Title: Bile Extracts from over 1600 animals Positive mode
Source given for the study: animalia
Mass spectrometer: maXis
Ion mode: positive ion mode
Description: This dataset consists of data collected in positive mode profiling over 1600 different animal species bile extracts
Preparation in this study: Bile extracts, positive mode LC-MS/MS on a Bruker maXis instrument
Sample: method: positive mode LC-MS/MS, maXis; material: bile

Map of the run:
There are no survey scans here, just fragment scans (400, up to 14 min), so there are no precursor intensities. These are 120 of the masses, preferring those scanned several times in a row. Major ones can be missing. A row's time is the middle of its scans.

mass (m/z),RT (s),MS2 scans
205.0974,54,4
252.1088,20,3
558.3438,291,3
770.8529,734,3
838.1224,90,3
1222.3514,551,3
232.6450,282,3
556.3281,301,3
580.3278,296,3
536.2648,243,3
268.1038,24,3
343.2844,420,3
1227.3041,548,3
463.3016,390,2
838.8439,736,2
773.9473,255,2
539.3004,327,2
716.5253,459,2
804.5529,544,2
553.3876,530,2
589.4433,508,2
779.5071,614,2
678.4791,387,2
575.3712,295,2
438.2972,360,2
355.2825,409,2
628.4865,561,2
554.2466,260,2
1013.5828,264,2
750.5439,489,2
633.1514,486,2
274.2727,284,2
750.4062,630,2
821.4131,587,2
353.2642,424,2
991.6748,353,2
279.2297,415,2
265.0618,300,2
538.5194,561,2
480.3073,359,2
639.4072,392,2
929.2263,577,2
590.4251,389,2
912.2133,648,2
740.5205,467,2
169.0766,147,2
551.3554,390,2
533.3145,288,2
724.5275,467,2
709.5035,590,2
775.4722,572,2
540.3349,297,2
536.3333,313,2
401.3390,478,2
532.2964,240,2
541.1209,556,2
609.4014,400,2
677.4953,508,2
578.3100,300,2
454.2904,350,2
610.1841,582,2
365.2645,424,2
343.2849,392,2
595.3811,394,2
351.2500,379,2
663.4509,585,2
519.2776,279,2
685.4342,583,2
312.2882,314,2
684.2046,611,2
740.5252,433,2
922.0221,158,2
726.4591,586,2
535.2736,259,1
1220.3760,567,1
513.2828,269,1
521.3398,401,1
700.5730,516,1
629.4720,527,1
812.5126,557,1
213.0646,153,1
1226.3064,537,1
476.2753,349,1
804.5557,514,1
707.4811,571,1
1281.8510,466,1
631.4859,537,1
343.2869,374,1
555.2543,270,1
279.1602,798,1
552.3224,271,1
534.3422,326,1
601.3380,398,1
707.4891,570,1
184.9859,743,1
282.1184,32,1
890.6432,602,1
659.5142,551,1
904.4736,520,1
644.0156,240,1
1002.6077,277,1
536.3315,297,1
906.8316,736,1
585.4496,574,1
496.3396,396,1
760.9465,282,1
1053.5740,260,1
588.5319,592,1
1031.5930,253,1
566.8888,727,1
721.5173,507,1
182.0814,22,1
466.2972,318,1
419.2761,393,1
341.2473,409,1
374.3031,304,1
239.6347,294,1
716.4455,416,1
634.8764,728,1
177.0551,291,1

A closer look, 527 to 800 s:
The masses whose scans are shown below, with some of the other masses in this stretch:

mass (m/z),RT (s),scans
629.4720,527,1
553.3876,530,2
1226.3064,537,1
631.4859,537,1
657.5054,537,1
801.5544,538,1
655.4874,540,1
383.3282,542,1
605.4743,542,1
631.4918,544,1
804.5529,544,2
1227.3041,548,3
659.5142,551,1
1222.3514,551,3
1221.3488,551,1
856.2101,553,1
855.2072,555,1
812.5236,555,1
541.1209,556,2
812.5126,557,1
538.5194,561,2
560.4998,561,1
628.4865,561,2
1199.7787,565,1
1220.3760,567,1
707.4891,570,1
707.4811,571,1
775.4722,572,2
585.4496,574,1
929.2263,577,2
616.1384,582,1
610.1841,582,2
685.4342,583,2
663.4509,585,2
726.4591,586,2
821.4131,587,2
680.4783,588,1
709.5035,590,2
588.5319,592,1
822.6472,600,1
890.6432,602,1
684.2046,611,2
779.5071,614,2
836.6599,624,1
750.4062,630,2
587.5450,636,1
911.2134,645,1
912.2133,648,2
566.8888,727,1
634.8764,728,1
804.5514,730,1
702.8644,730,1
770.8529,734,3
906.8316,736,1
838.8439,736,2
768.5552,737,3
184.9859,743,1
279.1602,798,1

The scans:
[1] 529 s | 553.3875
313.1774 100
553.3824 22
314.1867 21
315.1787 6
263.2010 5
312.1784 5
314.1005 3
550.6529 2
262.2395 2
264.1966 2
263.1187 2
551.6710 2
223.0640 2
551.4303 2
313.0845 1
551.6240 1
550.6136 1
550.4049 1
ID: Best ion formula, uncertain: C30H58NaO5S+. Much of the strong signal is not assigned to this ion.

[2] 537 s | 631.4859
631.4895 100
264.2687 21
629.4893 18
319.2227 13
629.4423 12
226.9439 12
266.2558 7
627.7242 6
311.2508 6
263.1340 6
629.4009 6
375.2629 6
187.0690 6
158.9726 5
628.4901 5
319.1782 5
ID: Best ion formula, uncertain: C37H68NaO6+. A better scan would help confirm this.

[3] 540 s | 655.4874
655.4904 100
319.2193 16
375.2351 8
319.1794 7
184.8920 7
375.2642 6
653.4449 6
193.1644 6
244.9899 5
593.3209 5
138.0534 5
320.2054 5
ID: Best ion formula, uncertain: C39H68NaO6+. A better scan would help confirm this.

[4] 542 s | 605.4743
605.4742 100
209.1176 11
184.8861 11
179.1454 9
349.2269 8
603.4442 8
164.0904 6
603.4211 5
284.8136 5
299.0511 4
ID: Best ion formula, uncertain: C37H65O6+. A better scan would help confirm this.

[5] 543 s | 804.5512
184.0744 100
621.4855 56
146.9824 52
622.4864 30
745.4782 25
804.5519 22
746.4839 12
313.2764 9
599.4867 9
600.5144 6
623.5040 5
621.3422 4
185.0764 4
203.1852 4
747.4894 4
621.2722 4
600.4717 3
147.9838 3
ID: Ion formula C44H80NNaO8P+; adduct and structure open. Class: Glycerophospholipids.
Fragment ions: 146.9824 C2H5NaO4P+; 313.2764 C19H37O3+; 745.4782 C41H71NaO8P+ (loss of C3H9N); 804.5519 C44H80NNaO8P+ (precursor)

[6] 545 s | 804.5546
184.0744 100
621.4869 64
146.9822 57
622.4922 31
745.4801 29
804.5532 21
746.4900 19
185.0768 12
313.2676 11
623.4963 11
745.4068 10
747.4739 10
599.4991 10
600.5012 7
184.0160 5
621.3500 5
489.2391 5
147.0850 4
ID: Ion formula C44H80NNaO8P+; adduct and structure open. Class: Glycerophospholipids.
Fragment ions: 146.9822 C2H5NaO4P+; 489.2391 C25H39NaO6P+; 621.3500 C32H55NaO8P+; 745.4801 C41H71NaO8P+ (loss of C3H9N); 804.5532 C44H80NNaO8P+ (precursor)

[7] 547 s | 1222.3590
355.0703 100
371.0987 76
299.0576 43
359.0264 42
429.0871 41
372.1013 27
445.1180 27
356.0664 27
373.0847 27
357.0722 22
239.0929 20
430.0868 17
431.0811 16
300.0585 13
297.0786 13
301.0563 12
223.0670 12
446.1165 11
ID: Reads as siloxane background ion.

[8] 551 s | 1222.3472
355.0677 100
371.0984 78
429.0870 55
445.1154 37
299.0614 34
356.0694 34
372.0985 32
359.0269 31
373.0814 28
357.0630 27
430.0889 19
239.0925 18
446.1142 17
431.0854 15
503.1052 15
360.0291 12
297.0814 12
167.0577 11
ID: Reads as siloxane background ion.

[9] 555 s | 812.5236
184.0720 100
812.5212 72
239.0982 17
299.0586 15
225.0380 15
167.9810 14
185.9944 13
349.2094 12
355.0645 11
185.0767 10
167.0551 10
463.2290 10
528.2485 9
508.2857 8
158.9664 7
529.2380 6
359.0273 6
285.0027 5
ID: Best ion formula, uncertain: C47H75NO8P+.
Fragment ions: 185.9944 C6H5NO4P+; 528.2485 C29H39NO6P+; 529.2380 C29H38O7P+; 812.5212 C47H75NO8P+ (precursor)

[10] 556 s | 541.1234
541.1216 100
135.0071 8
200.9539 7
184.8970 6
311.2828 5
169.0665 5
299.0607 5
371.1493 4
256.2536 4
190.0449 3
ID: Reads as siloxane background ion. A better scan would help confirm this.

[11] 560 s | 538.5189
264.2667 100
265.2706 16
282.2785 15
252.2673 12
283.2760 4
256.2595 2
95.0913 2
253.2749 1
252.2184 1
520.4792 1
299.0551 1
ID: Lipid: Cer 18:1;O2/16:0 (C34H67NO3, [M+H]+).
Fragment ions: 252.2673 C17H34N+; 264.2667 C18H34N+; 282.2785 C18H36NO+

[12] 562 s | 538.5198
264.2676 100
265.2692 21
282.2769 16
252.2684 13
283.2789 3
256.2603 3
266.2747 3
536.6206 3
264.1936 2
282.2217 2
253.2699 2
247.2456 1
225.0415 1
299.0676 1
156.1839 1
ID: Fragments are those of a ceramide. Mass fits Cer 18:1;O2/16:0, C34H67NO3, as [M+H]+.
Fragment ions: 252.2684 C17H34N+; 264.2676 C18H34N+; 282.2769 C18H36NO+

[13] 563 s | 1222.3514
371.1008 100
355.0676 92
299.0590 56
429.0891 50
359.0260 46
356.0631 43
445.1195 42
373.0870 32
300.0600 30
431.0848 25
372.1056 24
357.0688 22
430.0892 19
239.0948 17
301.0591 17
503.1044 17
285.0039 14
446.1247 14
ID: Reads as siloxane background ion.

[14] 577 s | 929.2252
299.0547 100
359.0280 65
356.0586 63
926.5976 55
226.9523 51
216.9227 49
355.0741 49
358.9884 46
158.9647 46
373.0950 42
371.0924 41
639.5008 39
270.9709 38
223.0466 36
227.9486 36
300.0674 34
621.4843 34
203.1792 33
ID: Reads as siloxane background ion. A better scan would help confirm this.

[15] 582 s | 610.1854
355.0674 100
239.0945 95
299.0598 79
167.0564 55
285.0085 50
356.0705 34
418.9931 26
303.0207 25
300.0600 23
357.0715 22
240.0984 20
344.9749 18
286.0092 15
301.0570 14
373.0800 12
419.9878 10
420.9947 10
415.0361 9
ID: Reads as siloxane background ion.

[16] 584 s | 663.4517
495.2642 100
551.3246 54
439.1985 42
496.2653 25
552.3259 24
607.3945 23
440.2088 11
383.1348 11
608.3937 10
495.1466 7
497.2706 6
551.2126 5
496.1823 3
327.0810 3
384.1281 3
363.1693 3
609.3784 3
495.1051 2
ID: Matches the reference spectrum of Tris(2,4-di-tert-butylphenyl)phosphate. Formula C42H63O4P, ion [M+H]+, structure c1(C(C)(C)C)cc(C(C)(C)C)ccc1OP(=O)(Oc1ccc(C(C)(C)C)cc1C(C)(C)C)Oc1ccc(C(C)(C)C)cc1C(C)(C)C. Class: Organic phosphoric acids and derivatives.
Fragment ions: 495.2642 C30H40O4P+; 551.3246 C34H48O4P+; 607.3945 C38H56O4P+ (loss of C4H8)

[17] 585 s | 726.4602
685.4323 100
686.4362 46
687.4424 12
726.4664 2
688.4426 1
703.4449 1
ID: Ranked ion formulas (unconfirmed): C35H68NO14+, score 0.08.

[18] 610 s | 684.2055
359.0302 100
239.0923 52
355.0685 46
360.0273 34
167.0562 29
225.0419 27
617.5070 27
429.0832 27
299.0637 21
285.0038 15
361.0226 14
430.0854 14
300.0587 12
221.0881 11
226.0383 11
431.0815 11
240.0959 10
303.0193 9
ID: Reads as siloxane background ion.

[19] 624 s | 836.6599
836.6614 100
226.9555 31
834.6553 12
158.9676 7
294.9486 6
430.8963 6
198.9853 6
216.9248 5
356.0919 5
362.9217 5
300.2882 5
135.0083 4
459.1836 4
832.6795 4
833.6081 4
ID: Best ion formula, uncertain: C49H91NO7P+. A better scan would help confirm this.

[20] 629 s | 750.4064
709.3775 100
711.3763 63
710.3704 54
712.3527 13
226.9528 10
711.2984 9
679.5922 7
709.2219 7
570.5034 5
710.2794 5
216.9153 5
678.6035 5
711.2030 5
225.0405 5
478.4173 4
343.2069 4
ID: Ranked ion formulas (unconfirmed): C39H60NO13+, score 0.13.

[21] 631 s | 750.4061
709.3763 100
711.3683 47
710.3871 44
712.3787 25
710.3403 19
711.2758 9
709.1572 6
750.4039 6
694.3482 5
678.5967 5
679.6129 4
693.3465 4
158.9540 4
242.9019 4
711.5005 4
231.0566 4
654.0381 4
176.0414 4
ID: Ranked ion formulas (unconfirmed): C39H60NO13+, score 0.19.

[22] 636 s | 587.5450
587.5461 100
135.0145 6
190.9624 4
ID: Reads as inorganic or metal-containing ion. A better scan would help confirm this.

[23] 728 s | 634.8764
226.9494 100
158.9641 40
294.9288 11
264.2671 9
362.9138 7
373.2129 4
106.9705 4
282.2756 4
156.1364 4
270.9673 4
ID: Reads as salt cluster ion.

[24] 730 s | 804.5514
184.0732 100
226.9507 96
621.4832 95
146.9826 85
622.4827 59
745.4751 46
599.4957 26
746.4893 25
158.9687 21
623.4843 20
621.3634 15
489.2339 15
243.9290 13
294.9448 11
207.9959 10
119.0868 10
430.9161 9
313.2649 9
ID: Probably PC 38:7, C46H78NO8P, as [M+H]+.
Fragment ions: 119.0868 C9H11+; 146.9826 C4H4O4P+; 158.9687 CH4O7P+; 621.3634 C34H54O8P+; 745.4751 C43H70O8P+ (loss of C3H9N)

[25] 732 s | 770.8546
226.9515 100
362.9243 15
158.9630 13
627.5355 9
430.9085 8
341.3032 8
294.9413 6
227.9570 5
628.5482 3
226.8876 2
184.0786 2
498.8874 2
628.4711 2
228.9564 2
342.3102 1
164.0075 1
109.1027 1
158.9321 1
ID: Reads as salt cluster ion.

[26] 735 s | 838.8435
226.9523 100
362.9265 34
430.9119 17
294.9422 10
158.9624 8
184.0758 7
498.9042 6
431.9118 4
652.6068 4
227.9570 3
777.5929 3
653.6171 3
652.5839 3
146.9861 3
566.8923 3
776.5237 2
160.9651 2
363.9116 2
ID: Reads as salt cluster ion.

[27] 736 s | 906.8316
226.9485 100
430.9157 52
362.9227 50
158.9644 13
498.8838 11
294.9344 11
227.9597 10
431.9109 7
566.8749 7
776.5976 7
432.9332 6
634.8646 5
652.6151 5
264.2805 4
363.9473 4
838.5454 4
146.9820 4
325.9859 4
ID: Reads as salt cluster ion.

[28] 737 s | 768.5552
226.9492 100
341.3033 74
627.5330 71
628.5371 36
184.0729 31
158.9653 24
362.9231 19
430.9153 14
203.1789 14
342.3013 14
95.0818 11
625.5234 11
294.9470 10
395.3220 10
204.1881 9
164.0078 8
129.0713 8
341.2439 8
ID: Ion formula C43H79NO8P+; adduct and structure open. Class: Glycerophospholipids.
Fragment ions: 129.0713 C10H9+; 203.1789 C15H23+; 341.3033 C21H41O3+; 342.3013 C20H40NO3+; 627.5330 C41H71O4+

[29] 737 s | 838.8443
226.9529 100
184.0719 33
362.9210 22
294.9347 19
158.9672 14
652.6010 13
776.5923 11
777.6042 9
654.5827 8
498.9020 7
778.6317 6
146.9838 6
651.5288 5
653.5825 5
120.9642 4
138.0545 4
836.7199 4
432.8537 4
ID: Reads as salt cluster ion. A better scan would help confirm this.

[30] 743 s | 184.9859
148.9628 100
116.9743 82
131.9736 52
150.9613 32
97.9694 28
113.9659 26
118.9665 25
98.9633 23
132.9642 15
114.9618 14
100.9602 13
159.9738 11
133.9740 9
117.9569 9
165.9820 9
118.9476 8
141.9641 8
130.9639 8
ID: Reads as inorganic or metal-containing ion.

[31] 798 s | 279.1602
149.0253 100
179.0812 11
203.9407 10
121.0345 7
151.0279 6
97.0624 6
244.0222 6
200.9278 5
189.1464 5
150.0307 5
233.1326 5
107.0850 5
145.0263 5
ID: Likely formula C16H22O4 ([M+H]+, ion C16H23O4+). Class: Benzene and substituted derivatives.
Fragment ions: 107.0850 C8H11+; 149.0253 C8H5O3+
Possible structures for C16H22O4 [M+H]+ (probability): Dibutyl phthalate, CCCCOC(=O)c1ccccc1C(=O)OCCCC 0.09; Diisobutyl phthalate, CC(C)COC(=O)c1ccccc1C(=O)OCC(C)C 0.03; not listed 0.88

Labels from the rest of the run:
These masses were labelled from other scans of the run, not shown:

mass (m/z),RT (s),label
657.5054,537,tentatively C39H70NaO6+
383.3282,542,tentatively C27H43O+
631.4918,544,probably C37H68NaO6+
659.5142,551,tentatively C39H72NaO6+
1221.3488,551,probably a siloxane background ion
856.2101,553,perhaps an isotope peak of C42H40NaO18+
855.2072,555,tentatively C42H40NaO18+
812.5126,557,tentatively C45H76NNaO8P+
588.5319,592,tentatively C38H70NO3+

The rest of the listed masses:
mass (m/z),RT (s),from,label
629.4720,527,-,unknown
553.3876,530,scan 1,tentatively C30H58NaO5S+ (the spectrum may be mixed)
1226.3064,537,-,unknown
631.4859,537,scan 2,tentatively C37H68NaO6+
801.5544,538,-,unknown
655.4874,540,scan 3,tentatively C39H68NaO6+
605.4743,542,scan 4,tentatively C37H65O6+
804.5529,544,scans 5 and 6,C44H80NNaO8P+
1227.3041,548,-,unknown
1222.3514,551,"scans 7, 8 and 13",probably a siloxane background ion
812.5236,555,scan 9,tentatively C47H75NO8P+
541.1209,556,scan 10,probably a siloxane background ion
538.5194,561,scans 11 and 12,"Cer 18:1;O2/16:0, C34H67NO3 [M+H]+"
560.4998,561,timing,probably [M+Na]+ of the molecule that gives 538.5194 (Cer 18:1;O2/16:0)
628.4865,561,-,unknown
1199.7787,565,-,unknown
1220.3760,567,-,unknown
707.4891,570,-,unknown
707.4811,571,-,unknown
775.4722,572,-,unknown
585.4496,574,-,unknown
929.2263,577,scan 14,probably a siloxane background ion
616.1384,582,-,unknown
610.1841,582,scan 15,probably a siloxane background ion
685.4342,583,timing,"probably [M+Na]+ of the molecule that gives 663.4509 (putatively Tris(2,4-di-tert-butylphenyl)phosphate), usually a lab contaminant"
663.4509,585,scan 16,"putatively Tris(2,4-di-tert-butylphenyl)phosphate, C42H63O4P [M+H]+, usually a lab contaminant"
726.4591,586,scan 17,unknown
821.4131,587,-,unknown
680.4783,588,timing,"probably [M+NH4]+ of the molecule that gives 663.4509 (putatively Tris(2,4-di-tert-butylphenyl)phosphate), usually a lab contaminant"
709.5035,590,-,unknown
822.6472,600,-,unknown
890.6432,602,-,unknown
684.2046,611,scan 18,probably a siloxane background ion
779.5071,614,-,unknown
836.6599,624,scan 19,tentatively C49H91NO7P+
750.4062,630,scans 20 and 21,unknown
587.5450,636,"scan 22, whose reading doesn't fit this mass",unknown
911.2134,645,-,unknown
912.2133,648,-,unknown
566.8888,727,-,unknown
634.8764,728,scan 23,probably a salt cluster ion
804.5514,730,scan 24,"likely PC 38:7, C46H78NO8P [M+H]+"
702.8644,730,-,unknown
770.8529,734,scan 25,probably a salt cluster ion
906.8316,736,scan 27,probably a salt cluster ion
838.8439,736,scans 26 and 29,probably a salt cluster ion
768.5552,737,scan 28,C43H79NO8P+
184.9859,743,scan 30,probably an inorganic or metal-containing ion
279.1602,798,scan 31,probably C16H22O4 [M+H]+

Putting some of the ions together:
- At 561 s, 2 masses probably come from one molecule, Cer 18:1;O2/16:0 (C34H67NO3): 538.5194 [M+H]+ and 560.4998 [M+Na]+.
- At 585 s, 3 masses probably come from one molecule, putatively Tris(2,4-di-tert-butylphenyl)phosphate (C42H63O4P), usually a lab contaminant: 663.4509 [M+H]+, 685.4342 [M+Na]+ and 680.4783 [M+NH4]+.